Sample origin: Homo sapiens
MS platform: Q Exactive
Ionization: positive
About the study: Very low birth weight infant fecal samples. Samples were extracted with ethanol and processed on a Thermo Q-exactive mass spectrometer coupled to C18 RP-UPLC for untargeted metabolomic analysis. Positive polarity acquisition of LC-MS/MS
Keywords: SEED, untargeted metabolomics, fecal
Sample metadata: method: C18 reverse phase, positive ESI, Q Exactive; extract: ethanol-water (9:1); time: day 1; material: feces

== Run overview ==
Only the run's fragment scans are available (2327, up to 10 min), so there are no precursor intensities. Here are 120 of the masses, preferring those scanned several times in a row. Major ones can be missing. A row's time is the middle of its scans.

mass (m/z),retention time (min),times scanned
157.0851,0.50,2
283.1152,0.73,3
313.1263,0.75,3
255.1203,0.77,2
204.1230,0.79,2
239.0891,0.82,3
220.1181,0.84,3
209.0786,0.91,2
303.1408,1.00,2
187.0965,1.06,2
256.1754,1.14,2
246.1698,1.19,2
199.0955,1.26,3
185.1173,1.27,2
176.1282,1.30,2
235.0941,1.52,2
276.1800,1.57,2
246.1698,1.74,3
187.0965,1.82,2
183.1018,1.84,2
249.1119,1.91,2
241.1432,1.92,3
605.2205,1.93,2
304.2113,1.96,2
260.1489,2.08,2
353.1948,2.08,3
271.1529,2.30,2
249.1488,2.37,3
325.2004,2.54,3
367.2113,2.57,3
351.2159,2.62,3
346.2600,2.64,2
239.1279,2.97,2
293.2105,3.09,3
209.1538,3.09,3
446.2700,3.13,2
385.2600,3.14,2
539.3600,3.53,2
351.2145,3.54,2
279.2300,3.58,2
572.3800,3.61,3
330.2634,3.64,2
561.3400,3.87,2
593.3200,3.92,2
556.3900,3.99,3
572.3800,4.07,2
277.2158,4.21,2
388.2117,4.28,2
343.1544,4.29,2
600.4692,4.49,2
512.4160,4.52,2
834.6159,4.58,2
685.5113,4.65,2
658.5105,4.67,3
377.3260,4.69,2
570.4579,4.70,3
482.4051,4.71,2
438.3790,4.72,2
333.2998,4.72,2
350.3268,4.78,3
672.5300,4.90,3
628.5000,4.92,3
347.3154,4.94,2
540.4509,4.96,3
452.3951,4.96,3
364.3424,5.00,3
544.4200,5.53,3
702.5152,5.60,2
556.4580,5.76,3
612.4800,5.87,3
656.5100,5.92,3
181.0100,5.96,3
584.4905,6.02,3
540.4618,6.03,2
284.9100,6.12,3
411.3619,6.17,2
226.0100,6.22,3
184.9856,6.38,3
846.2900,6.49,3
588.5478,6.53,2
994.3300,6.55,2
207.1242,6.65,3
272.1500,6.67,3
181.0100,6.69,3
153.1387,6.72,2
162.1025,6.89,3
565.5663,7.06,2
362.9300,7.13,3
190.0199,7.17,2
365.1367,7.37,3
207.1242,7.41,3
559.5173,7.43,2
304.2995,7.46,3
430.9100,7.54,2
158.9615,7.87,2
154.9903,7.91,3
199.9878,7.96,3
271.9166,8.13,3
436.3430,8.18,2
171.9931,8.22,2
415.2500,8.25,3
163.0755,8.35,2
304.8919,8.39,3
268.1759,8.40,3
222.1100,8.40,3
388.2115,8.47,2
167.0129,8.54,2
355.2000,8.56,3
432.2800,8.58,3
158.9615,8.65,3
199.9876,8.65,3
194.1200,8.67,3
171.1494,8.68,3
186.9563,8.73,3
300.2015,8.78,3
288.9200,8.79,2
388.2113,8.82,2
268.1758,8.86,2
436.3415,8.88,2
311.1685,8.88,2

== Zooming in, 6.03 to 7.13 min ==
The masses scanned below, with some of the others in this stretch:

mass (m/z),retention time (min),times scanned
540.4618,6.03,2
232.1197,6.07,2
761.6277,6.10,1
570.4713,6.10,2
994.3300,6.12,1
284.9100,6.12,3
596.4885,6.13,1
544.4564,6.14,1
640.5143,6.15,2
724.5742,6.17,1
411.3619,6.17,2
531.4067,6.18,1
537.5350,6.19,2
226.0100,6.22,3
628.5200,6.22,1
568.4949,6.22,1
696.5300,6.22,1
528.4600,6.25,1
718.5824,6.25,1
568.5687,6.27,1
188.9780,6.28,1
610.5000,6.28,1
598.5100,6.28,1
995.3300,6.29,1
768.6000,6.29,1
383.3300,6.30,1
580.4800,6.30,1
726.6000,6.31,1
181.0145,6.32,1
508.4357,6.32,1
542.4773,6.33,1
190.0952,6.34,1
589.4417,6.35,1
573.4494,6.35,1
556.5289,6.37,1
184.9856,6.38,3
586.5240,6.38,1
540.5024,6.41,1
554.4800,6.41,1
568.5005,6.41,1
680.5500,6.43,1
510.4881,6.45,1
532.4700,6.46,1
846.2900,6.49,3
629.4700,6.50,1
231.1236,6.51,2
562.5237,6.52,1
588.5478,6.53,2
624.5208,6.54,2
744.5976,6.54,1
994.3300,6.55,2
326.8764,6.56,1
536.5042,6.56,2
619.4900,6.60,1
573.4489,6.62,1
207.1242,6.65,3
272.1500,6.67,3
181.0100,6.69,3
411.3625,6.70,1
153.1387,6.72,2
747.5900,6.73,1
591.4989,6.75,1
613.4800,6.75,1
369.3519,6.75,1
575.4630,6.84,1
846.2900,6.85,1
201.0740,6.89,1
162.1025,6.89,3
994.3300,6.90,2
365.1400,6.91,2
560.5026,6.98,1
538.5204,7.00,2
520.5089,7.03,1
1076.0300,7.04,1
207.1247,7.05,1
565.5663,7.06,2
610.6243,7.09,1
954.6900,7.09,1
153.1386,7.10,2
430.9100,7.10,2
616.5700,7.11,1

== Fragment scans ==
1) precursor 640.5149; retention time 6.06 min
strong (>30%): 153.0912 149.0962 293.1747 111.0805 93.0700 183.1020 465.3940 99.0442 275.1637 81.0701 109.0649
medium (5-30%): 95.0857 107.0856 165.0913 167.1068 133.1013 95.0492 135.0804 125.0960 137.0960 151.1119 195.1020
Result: [M+NH4]+ of C37H66O7; a weak lead is CCCCCCCCCCCCC(O)C1CCC(C2CCC(C(O)CCCCC(O)CCCCCC3=CC(C)OC3=O)O2)O1 or something close to it.
Peak assignments:
465.3940 C29H53O4+ loss of C8H17NO3
293.1747 C17H25O4+
275.1637 C17H23O3+
195.1020 C11H15O3+
183.1020 C10H15O3+
167.1068 C10H15O2+
165.0913 C10H13O2+
153.0912 C9H13O2+
151.1119 C10H15O+
149.0962 C10H13O+
137.0960 C9H13O+
135.0804 C9H11O+
133.1013 C10H13+
125.0960 C8H13O+
111.0805 C7H11O+
109.0649 C7H9O+
107.0856 C8H11+
99.0442 C5H7O2+
95.0857 C7H11+
95.0492 C6H7O+
93.0700 C7H9+
81.0701 C6H9+

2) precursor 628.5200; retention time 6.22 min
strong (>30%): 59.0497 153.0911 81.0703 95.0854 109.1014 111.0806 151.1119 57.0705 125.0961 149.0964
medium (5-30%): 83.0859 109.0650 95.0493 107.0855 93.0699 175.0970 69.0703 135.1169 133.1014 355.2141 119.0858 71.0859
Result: Low-mass fragments fit 151.1119 C10H15O+, 149.0964 C10H13O+, 135.1169 C10H15+, 133.1014 C10H13+, 119.0858 C9H11+, 111.0806 C7H11O+, 109.1014 C8H13+, 109.0650 C7H9O+, 107.0855 C8H11+, 95.0854 C7H11+, 95.0493 C6H7O+, 93.0699 C7H9+, 83.0859 C6H11+, 81.0703 C6H9+, 71.0859 C5H11+, 69.0703 C5H9+, 59.0497 C3H7O+, 57.0705 C4H9+.

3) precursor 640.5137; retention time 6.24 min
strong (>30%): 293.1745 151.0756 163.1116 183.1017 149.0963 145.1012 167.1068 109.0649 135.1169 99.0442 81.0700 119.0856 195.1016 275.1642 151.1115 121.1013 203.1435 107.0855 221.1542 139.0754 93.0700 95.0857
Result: C37H70NO7+; most likely C37H66O7 as [M+NH4]+. No structure assigned. This scan alone may not settle the call.
Peak assignments:
293.1745 C17H25O4+
275.1642 C17H23O3+
221.1542 C14H21O2+
203.1435 C14H19O+
195.1016 C11H15O3+
183.1017 C10H15O3+
167.1068 C10H15O2+
163.1116 C11H15O+
151.1115 C10H15O+
151.0756 C9H11O2+
149.0963 C10H13O+
145.1012 C11H13+
139.0754 C8H11O2+
135.1169 C10H15+
119.0856 C9H11+
109.0649 C7H9O+
107.0855 C8H11+
99.0442 C5H7O2+
95.0857 C7H11+
93.0700 C7H9+
81.0700 C6H9+

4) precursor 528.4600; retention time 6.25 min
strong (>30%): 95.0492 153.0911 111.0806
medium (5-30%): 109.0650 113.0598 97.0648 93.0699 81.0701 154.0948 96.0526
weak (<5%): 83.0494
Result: Best ion formula, uncertain: C31H62NO5+. Another ion of the same compound would help confirm this.
Peak assignments:
153.0911 C9H13O2+
113.0598 C6H9O2+
111.0806 C7H11O+
109.0650 C7H9O+
97.0648 C6H9O+
95.0492 C6H7O+
93.0699 C7H9+
83.0494 C5H7O+
81.0701 C6H9+

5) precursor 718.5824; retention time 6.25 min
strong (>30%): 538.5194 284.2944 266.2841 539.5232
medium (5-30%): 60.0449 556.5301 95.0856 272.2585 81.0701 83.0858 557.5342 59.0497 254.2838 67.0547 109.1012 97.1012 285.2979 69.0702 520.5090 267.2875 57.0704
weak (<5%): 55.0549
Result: A weak lead: HexCer 34:0;O3, C40H79NO9, [M+H]+.
Peak assignments:
556.5301 C34H70NO4+ loss of C6H10O5
538.5194 C34H68NO3+ loss of C6H12O6
520.5090 C34H66NO2+ loss of C6H14O7
284.2944 C18H38NO+
272.2585 C16H34NO2+
266.2841 C18H36N+
254.2838 C17H36N+
109.1012 C8H13+
97.1012 C7H13+
95.0856 C7H11+
83.0858 C6H11+
81.0701 C6H9+
69.0702 C5H9+
67.0547 C5H7+
60.0449 C2H6NO+
59.0497 C3H7O+
57.0704 C4H9+
55.0549 C4H7+

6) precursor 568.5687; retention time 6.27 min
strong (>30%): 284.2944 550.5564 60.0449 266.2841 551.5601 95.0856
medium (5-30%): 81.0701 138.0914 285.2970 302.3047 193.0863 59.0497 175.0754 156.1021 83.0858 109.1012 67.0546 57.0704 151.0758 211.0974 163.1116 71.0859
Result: Likely the lipid Cer 36:0;O2 (C36H73NO3, [M+H]+).
Peak assignments:
550.5564 C36H72NO2+ loss of H2O
302.3047 C18H40NO2+
284.2944 C18H38NO+
266.2841 C18H36N+
163.1116 C11H15O+
156.1021 C8H14NO2+
138.0914 C8H12NO+
109.1012 C8H13+
95.0856 C7H11+
83.0858 C6H11+
81.0701 C6H9+
71.0859 C5H11+
67.0546 C5H7+
60.0449 C2H6NO+
59.0497 C3H7O+
57.0704 C4H9+

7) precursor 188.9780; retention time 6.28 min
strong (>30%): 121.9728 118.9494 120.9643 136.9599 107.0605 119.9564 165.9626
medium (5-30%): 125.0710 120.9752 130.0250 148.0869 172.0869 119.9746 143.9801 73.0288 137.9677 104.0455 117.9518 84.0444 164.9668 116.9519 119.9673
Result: Likely inorganic or metal-containing ion.

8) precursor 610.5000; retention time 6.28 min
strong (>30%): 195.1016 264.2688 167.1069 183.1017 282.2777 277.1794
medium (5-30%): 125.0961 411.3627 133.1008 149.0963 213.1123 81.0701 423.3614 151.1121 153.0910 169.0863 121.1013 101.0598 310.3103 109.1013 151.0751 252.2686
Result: Low-mass fragments fit 151.1121 C10H15O+, 149.0963 C10H13O+, 133.1008 C10H13+, 109.1013 C8H13+, 101.0598 C5H9O2+, 81.0701 C6H9+.

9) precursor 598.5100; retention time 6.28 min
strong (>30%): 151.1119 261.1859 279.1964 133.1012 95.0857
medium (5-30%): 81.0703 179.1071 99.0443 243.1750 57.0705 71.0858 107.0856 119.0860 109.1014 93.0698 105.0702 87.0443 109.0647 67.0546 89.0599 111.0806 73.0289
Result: Low-mass fragments fit 133.1012 C10H13+, 119.0860 C9H11+, 111.0806 C7H11O+, 109.1014 C8H13+, 107.0856 C8H11+, 105.0702 C8H9+, 99.0443 C5H7O2+, 95.0857 C7H11+, 93.0698 C7H9+, 89.0599 C4H9O2+, 87.0443 C4H7O2+, 81.0703 C6H9+, 73.0289 C3H5O2+, 71.0858 C5H11+, 67.0546 C5H7+, 57.0705 C4H9+. Often a marker: 89.0599 (polyethylene glycol unit); isomers are possible.

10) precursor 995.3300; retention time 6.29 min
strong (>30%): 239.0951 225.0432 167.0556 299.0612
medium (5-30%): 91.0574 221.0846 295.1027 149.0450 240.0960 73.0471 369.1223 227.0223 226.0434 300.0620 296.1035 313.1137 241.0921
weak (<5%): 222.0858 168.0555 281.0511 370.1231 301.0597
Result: Likely siloxane background ion.

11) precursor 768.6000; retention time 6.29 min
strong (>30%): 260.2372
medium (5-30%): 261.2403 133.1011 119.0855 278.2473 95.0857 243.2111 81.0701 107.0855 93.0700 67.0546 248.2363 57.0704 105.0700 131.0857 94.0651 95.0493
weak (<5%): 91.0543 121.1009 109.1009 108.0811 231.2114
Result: A weak lead: HexCer 38:3;O3, C44H81NO9, [M+H]+.
Peak assignments:
278.2473 C18H32NO+
260.2372 C18H30N+
248.2363 C17H30N+
243.2111 C18H27+
231.2114 C17H27+
133.1011 C10H13+
131.0857 C10H11+
119.0855 C9H11+
109.1009 C8H13+
108.0811 C7H10N+
107.0855 C8H11+
105.0700 C8H9+
95.0857 C7H11+
95.0493 C6H7O+
94.0651 C6H8N+
93.0700 C7H9+
91.0543 C7H7+
81.0701 C6H9+
67.0546 C5H7+
57.0704 C4H9+

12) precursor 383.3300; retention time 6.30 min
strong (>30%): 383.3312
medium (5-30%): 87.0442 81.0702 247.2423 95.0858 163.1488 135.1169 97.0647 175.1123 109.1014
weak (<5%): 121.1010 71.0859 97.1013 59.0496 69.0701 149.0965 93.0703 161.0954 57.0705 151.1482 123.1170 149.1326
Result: Composition C27H43O+; not identified further.
Peak assignments:
383.3312 C27H43O+ (precursor)
247.2423 C18H31+ loss of C9H12O
175.1123 C12H15O+
163.1488 C12H19+
161.0954 C11H13O+
151.1482 C11H19+
149.1326 C11H17+
149.0965 C10H13O+
135.1169 C10H15+
123.1170 C9H15+
109.1014 C8H13+
97.1013 C7H13+
97.0647 C6H9O+
95.0858 C7H11+
93.0703 C7H9+
81.0702 C6H9+
71.0859 C5H11+
69.0701 C5H9+
59.0496 C3H7O+
57.0705 C4H9+
Possible structures for C27H42O [M+H]+ (probability):
3,5-cholestadien-7-one, CC(C)CCCC(C)C1CCC2C3C(=O)C=C4C=CCCC4(C)C3CCC12C, p=21%
Cholest-4,6-Dien-3-One, CC(C)CCCC(C)C1CCC2C3C=CC4=CC(=O)CCC4(C)C3CCC12C, p=10%
not listed, p=69%

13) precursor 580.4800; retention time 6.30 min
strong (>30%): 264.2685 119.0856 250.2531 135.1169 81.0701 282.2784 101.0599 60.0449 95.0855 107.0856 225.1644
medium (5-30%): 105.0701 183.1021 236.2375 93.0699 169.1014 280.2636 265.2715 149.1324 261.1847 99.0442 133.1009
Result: Ranked ion formulas (unconfirmed): C31H66NO8+, score 0.43. Low-mass fragments fit 169.1014 C13H13+, 149.1324 C11H17+, 135.1169 C10H15+, 133.1009 C10H13+, 119.0856 C9H11+, 107.0856 C8H11+, 105.0701 C8H9+, 101.0599 C5H9O2+, 99.0442 C5H7O2+, 95.0855 C7H11+, 93.0699 C7H9+, 81.0701 C6H9+, 60.0449 C2H6NO+.

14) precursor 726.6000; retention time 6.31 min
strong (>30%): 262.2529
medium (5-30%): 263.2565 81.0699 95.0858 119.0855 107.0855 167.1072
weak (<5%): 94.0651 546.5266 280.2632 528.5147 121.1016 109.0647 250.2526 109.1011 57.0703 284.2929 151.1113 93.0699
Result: Low-mass fragments fit 119.0855 C9H11+, 107.0855 C8H11+, 95.0858 C7H11+, 81.0699 C6H9+.

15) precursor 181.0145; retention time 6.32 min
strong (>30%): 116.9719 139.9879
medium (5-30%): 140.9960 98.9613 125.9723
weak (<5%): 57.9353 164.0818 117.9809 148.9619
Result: Likely inorganic or metal-containing ion.

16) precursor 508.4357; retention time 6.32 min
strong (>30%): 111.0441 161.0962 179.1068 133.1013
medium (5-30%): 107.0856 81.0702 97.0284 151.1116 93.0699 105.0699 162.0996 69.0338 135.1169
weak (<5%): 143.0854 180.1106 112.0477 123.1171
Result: C31H58NO4+; most likely C31H54O4 as [M+NH4]+. No structure assigned.
Peak assignments:
179.1068 C11H15O2+
161.0962 C11H13O+
151.1116 C10H15O+
143.0854 C11H11+
135.1169 C10H15+
133.1013 C10H13+
123.1171 C9H15+
111.0441 C6H7O2+
107.0856 C8H11+
105.0699 C8H9+
97.0284 C5H5O2+
93.0699 C7H9+
81.0702 C6H9+
69.0338 C4H5O+

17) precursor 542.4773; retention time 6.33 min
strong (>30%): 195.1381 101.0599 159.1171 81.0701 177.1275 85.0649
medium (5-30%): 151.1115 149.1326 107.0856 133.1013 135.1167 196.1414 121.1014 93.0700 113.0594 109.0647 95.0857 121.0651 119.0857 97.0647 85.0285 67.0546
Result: Ranked ion formulas (unconfirmed): C32H64NO5+, score 0.88. If right, neutral C32H60O5, [M+NH4]+. Assuming C32H64NO5+: assigned product ions: 195.1381 C12H19O2+, 177.1275 C12H17O+, 159.1171 C12H15+, 151.1115 C10H15O+, 149.1326 C11H17+, 135.1167 C10H15+, 133.1013 C10H13+, 121.0651 C8H9O+, 119.0857 C9H11+, 113.0594 C6H9O2+, 109.0647 C7H9O+, 107.0856 C8H11+, 101.0599 C5H9O2+, 97.0647 C6H9O+, 95.0857 C7H11+, 93.0700 C7H9+, 85.0649 C5H9O+, 85.0285 C4H5O2+, 81.0701 C6H9+, 67.0546 C5H7+.

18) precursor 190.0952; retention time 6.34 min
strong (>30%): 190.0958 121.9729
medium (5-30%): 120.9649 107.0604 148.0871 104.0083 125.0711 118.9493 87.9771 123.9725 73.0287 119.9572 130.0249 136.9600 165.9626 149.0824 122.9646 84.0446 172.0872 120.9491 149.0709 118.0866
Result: Low-mass fragments fit 118.0866 C5H12NO2+, 107.0604 C6H7N2+, 84.0446 C4H6NO+. Often a marker: 84.0446 (glutamate or glutamine fragment); isomers are possible.

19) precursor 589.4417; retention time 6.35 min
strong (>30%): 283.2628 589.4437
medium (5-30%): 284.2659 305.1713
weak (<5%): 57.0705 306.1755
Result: Ranked ion formulas (unconfirmed): C31H61N2O8+, score 0.34.

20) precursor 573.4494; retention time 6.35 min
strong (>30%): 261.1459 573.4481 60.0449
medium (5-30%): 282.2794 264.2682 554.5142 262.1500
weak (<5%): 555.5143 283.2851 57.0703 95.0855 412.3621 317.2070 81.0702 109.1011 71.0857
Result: Best ion formula, uncertain: C36H61O5+. This scan alone may not settle the call.

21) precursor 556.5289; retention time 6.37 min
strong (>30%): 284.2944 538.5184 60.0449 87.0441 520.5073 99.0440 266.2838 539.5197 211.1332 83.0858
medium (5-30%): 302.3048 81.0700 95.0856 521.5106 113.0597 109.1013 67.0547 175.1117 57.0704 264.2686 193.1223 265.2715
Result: Best ion formula, uncertain: C34H70NO4+. This scan alone may not settle the call.
Peak assignments:
538.5184 C34H68NO3+ loss of H2O
520.5073 C34H66NO2+ loss of 2 H2O
302.3048 C18H40NO2+
284.2944 C18H38NO+
266.2838 C18H36N+
264.2686 C18H34N+
211.1332 C12H19O3+
193.1223 C12H17O2+
175.1117 C12H15O+
113.0597 C6H9O2+
109.1013 C8H13+
99.0440 C5H7O2+
95.0856 C7H11+
87.0441 C4H7O2+
83.0858 C6H11+
81.0700 C6H9+
67.0547 C5H7+
60.0449 C2H6NO+
57.0704 C4H9+

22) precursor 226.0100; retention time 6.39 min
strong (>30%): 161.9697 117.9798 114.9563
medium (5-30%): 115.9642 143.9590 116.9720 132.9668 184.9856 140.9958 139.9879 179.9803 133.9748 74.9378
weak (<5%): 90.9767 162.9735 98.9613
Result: Likely inorganic or metal-containing ion.

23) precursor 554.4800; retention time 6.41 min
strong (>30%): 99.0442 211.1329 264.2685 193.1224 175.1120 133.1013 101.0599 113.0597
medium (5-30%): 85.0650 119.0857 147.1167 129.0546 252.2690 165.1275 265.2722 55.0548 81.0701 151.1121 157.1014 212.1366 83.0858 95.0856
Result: Ranked ion formulas (unconfirmed): C33H64NO5+, score 0.51. If right, neutral C33H60O5, [M+NH4]+. Assuming C33H64NO5+: assigned ions: 264.2685 C18H34N+, 252.2690 C17H34N+, 211.1329 C12H19O3+, 193.1224 C12H17O2+, 175.1120 C12H15O+, 165.1275 C11H17O+, 157.1014 C12H13+, 151.1121 C10H15O+, 147.1167 C11H15+, 133.1013 C10H13+, 129.0546 C6H9O3+, 119.0857 C9H11+, 113.0597 C6H9O2+, 101.0599 C5H9O2+, 99.0442 C5H7O2+, 95.0856 C7H11+, 85.0650 C5H9O+, 83.0858 C6H11+, 81.0701 C6H9+, 55.0548 C4H7+.

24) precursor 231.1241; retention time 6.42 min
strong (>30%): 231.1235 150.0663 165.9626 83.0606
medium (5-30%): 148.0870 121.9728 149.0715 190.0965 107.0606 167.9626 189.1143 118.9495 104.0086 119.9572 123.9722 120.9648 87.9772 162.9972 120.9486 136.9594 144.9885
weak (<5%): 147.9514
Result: C12H15N4O+; most likely C12H14N4O as [M+H]+. No structure assigned. This scan alone may not settle the call.
Peak assignments:
231.1235 C12H15N4O+ (precursor)
189.1143 C10H13N4+ loss of C2H2O
150.0663 C7H8N3O+ loss of C5H7N
149.0715 C8H9N2O+ loss of C4H6N2
148.0870 C8H10N3+ loss of C4H5NO
107.0606 C6H7N2+ loss of C6H8N2O
83.0606 C4H7N2+ loss of C8H8N2O

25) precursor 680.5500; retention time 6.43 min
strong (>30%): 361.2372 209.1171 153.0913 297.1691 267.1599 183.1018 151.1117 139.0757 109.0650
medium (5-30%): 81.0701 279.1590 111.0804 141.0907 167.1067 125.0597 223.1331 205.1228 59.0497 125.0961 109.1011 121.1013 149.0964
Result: Ranked ion formulas (unconfirmed): C37H78NO7S+, score 0.08. Low-mass fragments fit 149.0964 C10H13O+, 109.1011 C8H13+, 109.0650 C7H9O+, 81.0701 C6H9+, 59.0497 C3H7O+.

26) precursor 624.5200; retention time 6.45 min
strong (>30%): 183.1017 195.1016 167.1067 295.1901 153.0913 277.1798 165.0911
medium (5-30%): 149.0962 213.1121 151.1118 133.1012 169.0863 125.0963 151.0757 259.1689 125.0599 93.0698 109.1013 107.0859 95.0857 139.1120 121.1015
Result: Best ion formula, uncertain: C37H70NO6+.
Peak assignments:
295.1901 C17H27O4+
277.1798 C17H25O3+
259.1689 C17H23O2+
213.1121 C11H17O4+
195.1016 C11H15O3+
183.1017 C10H15O3+
169.0863 C9H13O3+
167.1067 C10H15O2+
165.0911 C10H13O2+
153.0913 C9H13O2+
151.1118 C10H15O+
151.0757 C9H11O2+
149.0962 C10H13O+
139.1120 C9H15O+
133.1012 C10H13+
125.0963 C8H13O+
125.0599 C7H9O2+
109.1013 C8H13+
107.0859 C8H11+
95.0857 C7H11+
93.0698 C7H9+

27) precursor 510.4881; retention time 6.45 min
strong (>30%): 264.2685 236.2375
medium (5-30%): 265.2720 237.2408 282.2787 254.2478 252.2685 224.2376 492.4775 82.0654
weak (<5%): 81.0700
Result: Lipid: Cer 32:1;O2 (C32H63NO3, [M+H]+).
Peak assignments:
492.4775 C32H62NO2+ loss of H2O
282.2787 C18H36NO+
264.2685 C18H34N+
254.2478 C16H32NO+
252.2685 C17H34N+
236.2375 C16H30N+
224.2376 C15H30N+
82.0654 C5H8N+

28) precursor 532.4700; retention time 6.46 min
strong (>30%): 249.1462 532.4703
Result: Elutes with scan 27, and together they fit one molecule, C32H63NO3, as [M+H]+ there and [M+Na]+ here. A weak lead: Cer 32:1;O2, C32H63NO3, [M+Na]+. Another ion of the same compound would help confirm this.
Peak assignments:
532.4703 C32H63NNaO3+ (precursor)
249.1462 C13H22NaO3+

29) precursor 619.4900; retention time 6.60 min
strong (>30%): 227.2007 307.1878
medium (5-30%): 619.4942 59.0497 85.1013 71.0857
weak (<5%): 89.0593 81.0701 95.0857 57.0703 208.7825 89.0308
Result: Best ion formula, uncertain: C36H68NaO6+.
Peak assignments:
619.4942 C36H68NaO6+ (precursor)
307.1878 C16H28NaO4+
227.2007 C14H27O2+
95.0857 C7H11+
85.1013 C6H13+
81.0701 C6H9+
71.0857 C5H11+
59.0497 C3H7O+
57.0703 C4H9+

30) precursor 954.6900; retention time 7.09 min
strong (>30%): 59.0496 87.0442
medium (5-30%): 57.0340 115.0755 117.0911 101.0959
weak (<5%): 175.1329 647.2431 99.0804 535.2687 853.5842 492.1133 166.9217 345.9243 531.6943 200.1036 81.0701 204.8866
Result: Low-mass fragments fit 115.0755 C6H11O2+, 87.0442 C4H7O2+, 59.0496 C3H7O+, 57.0340 C3H5O+.

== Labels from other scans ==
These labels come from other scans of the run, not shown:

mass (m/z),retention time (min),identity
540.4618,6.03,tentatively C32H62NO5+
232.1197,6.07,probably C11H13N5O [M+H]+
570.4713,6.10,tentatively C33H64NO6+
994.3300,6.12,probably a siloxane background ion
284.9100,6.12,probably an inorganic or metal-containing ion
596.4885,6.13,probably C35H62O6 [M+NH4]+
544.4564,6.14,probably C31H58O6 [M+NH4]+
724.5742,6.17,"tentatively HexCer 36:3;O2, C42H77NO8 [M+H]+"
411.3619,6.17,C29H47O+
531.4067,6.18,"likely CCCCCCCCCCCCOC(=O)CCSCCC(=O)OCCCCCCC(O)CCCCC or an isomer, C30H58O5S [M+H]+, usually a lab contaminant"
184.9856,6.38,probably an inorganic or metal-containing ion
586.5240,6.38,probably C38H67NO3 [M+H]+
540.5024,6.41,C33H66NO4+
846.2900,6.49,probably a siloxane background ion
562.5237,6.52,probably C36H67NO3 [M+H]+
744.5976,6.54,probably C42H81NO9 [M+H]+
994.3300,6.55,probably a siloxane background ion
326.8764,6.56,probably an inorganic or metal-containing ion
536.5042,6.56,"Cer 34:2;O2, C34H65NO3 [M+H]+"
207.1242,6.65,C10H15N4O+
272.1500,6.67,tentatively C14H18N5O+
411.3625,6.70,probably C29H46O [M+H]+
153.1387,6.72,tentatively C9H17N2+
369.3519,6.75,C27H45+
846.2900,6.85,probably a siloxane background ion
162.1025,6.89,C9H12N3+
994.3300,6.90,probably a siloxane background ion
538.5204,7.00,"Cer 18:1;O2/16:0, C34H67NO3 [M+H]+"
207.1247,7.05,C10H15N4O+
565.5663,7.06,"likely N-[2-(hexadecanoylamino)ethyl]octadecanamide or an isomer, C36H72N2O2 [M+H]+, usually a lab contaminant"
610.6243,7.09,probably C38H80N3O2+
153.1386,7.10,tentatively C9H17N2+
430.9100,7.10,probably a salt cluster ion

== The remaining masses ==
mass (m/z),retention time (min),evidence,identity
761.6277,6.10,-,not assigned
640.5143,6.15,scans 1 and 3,"tentatively CCCCCCCCCCCCC(O)C1CCC(C2CCC(C(O)CCCCC(O)CCCCCC3=CC(C)OC3=O)O2)O1 or an isomer, C37H66O7 [M+NH4]+"
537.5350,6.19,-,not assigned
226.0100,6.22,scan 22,probably an inorganic or metal-containing ion
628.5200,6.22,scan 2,not assigned
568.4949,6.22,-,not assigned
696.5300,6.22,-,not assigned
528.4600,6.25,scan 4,tentatively C31H62NO5+
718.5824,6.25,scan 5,"tentatively HexCer 34:0;O3, C40H79NO9 [M+H]+"
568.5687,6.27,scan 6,"likely Cer 36:0;O2, C36H73NO3 [M+H]+"
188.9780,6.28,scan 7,probably an inorganic or metal-containing ion
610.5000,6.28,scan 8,not assigned
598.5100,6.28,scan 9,not assigned
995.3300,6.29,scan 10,probably a siloxane background ion
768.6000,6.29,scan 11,"tentatively HexCer 38:3;O3, C44H81NO9 [M+H]+"
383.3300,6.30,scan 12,C27H43O+
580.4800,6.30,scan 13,not assigned
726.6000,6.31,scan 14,not assigned
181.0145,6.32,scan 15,probably an inorganic or metal-containing ion
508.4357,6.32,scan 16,probably C31H54O4 [M+NH4]+
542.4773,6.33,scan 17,not assigned
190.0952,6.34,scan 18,not assigned
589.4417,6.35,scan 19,not assigned
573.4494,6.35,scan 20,tentatively C36H61O5+
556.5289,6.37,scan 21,tentatively C34H70NO4+
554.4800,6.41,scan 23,not assigned
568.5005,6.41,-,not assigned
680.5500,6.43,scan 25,not assigned
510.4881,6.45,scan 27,"Cer 32:1;O2, C32H63NO3 [M+H]+"
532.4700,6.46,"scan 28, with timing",probably [M+Na]+ of the molecule that gives 510.4881 (Cer 32:1;O2)
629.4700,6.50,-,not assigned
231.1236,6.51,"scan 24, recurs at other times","probably C12H14N4O [M+H]+ (perhaps background, or a peak's tail)"
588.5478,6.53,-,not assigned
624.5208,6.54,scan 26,tentatively C37H70NO6+
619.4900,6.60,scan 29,tentatively C36H68NaO6+
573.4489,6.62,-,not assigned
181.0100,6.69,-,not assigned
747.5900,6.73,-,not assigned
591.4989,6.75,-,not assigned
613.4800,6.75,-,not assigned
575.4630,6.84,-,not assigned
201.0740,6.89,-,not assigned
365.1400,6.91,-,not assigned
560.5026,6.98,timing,probably [M+Na]+ of the molecule that gives 538.5204 (Cer 18:1;O2/16:0)
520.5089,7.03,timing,probably [M+H-H2O]+ of the molecule that gives 538.5204 (Cer 18:1;O2/16:0)
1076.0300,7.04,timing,probably [2M+H]+ of the molecule that gives 538.5204 (Cer 18:1;O2/16:0)
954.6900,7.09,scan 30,not assigned
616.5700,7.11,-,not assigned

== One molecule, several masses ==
- At 6.45 min, 2 masses probably come from one molecule, Cer 32:1;O2 (C32H63NO3): 510.4881 [M+H]+ and 532.4700 [M+Na]+.
- At 7.00 min, 4 masses probably come from one molecule, Cer 18:1;O2/16:0 (C34H67NO3): 538.5204 [M+H]+, 560.5026 [M+Na]+, 520.5089 [M+H-H2O]+ and 1076.0300 [2M+H]+.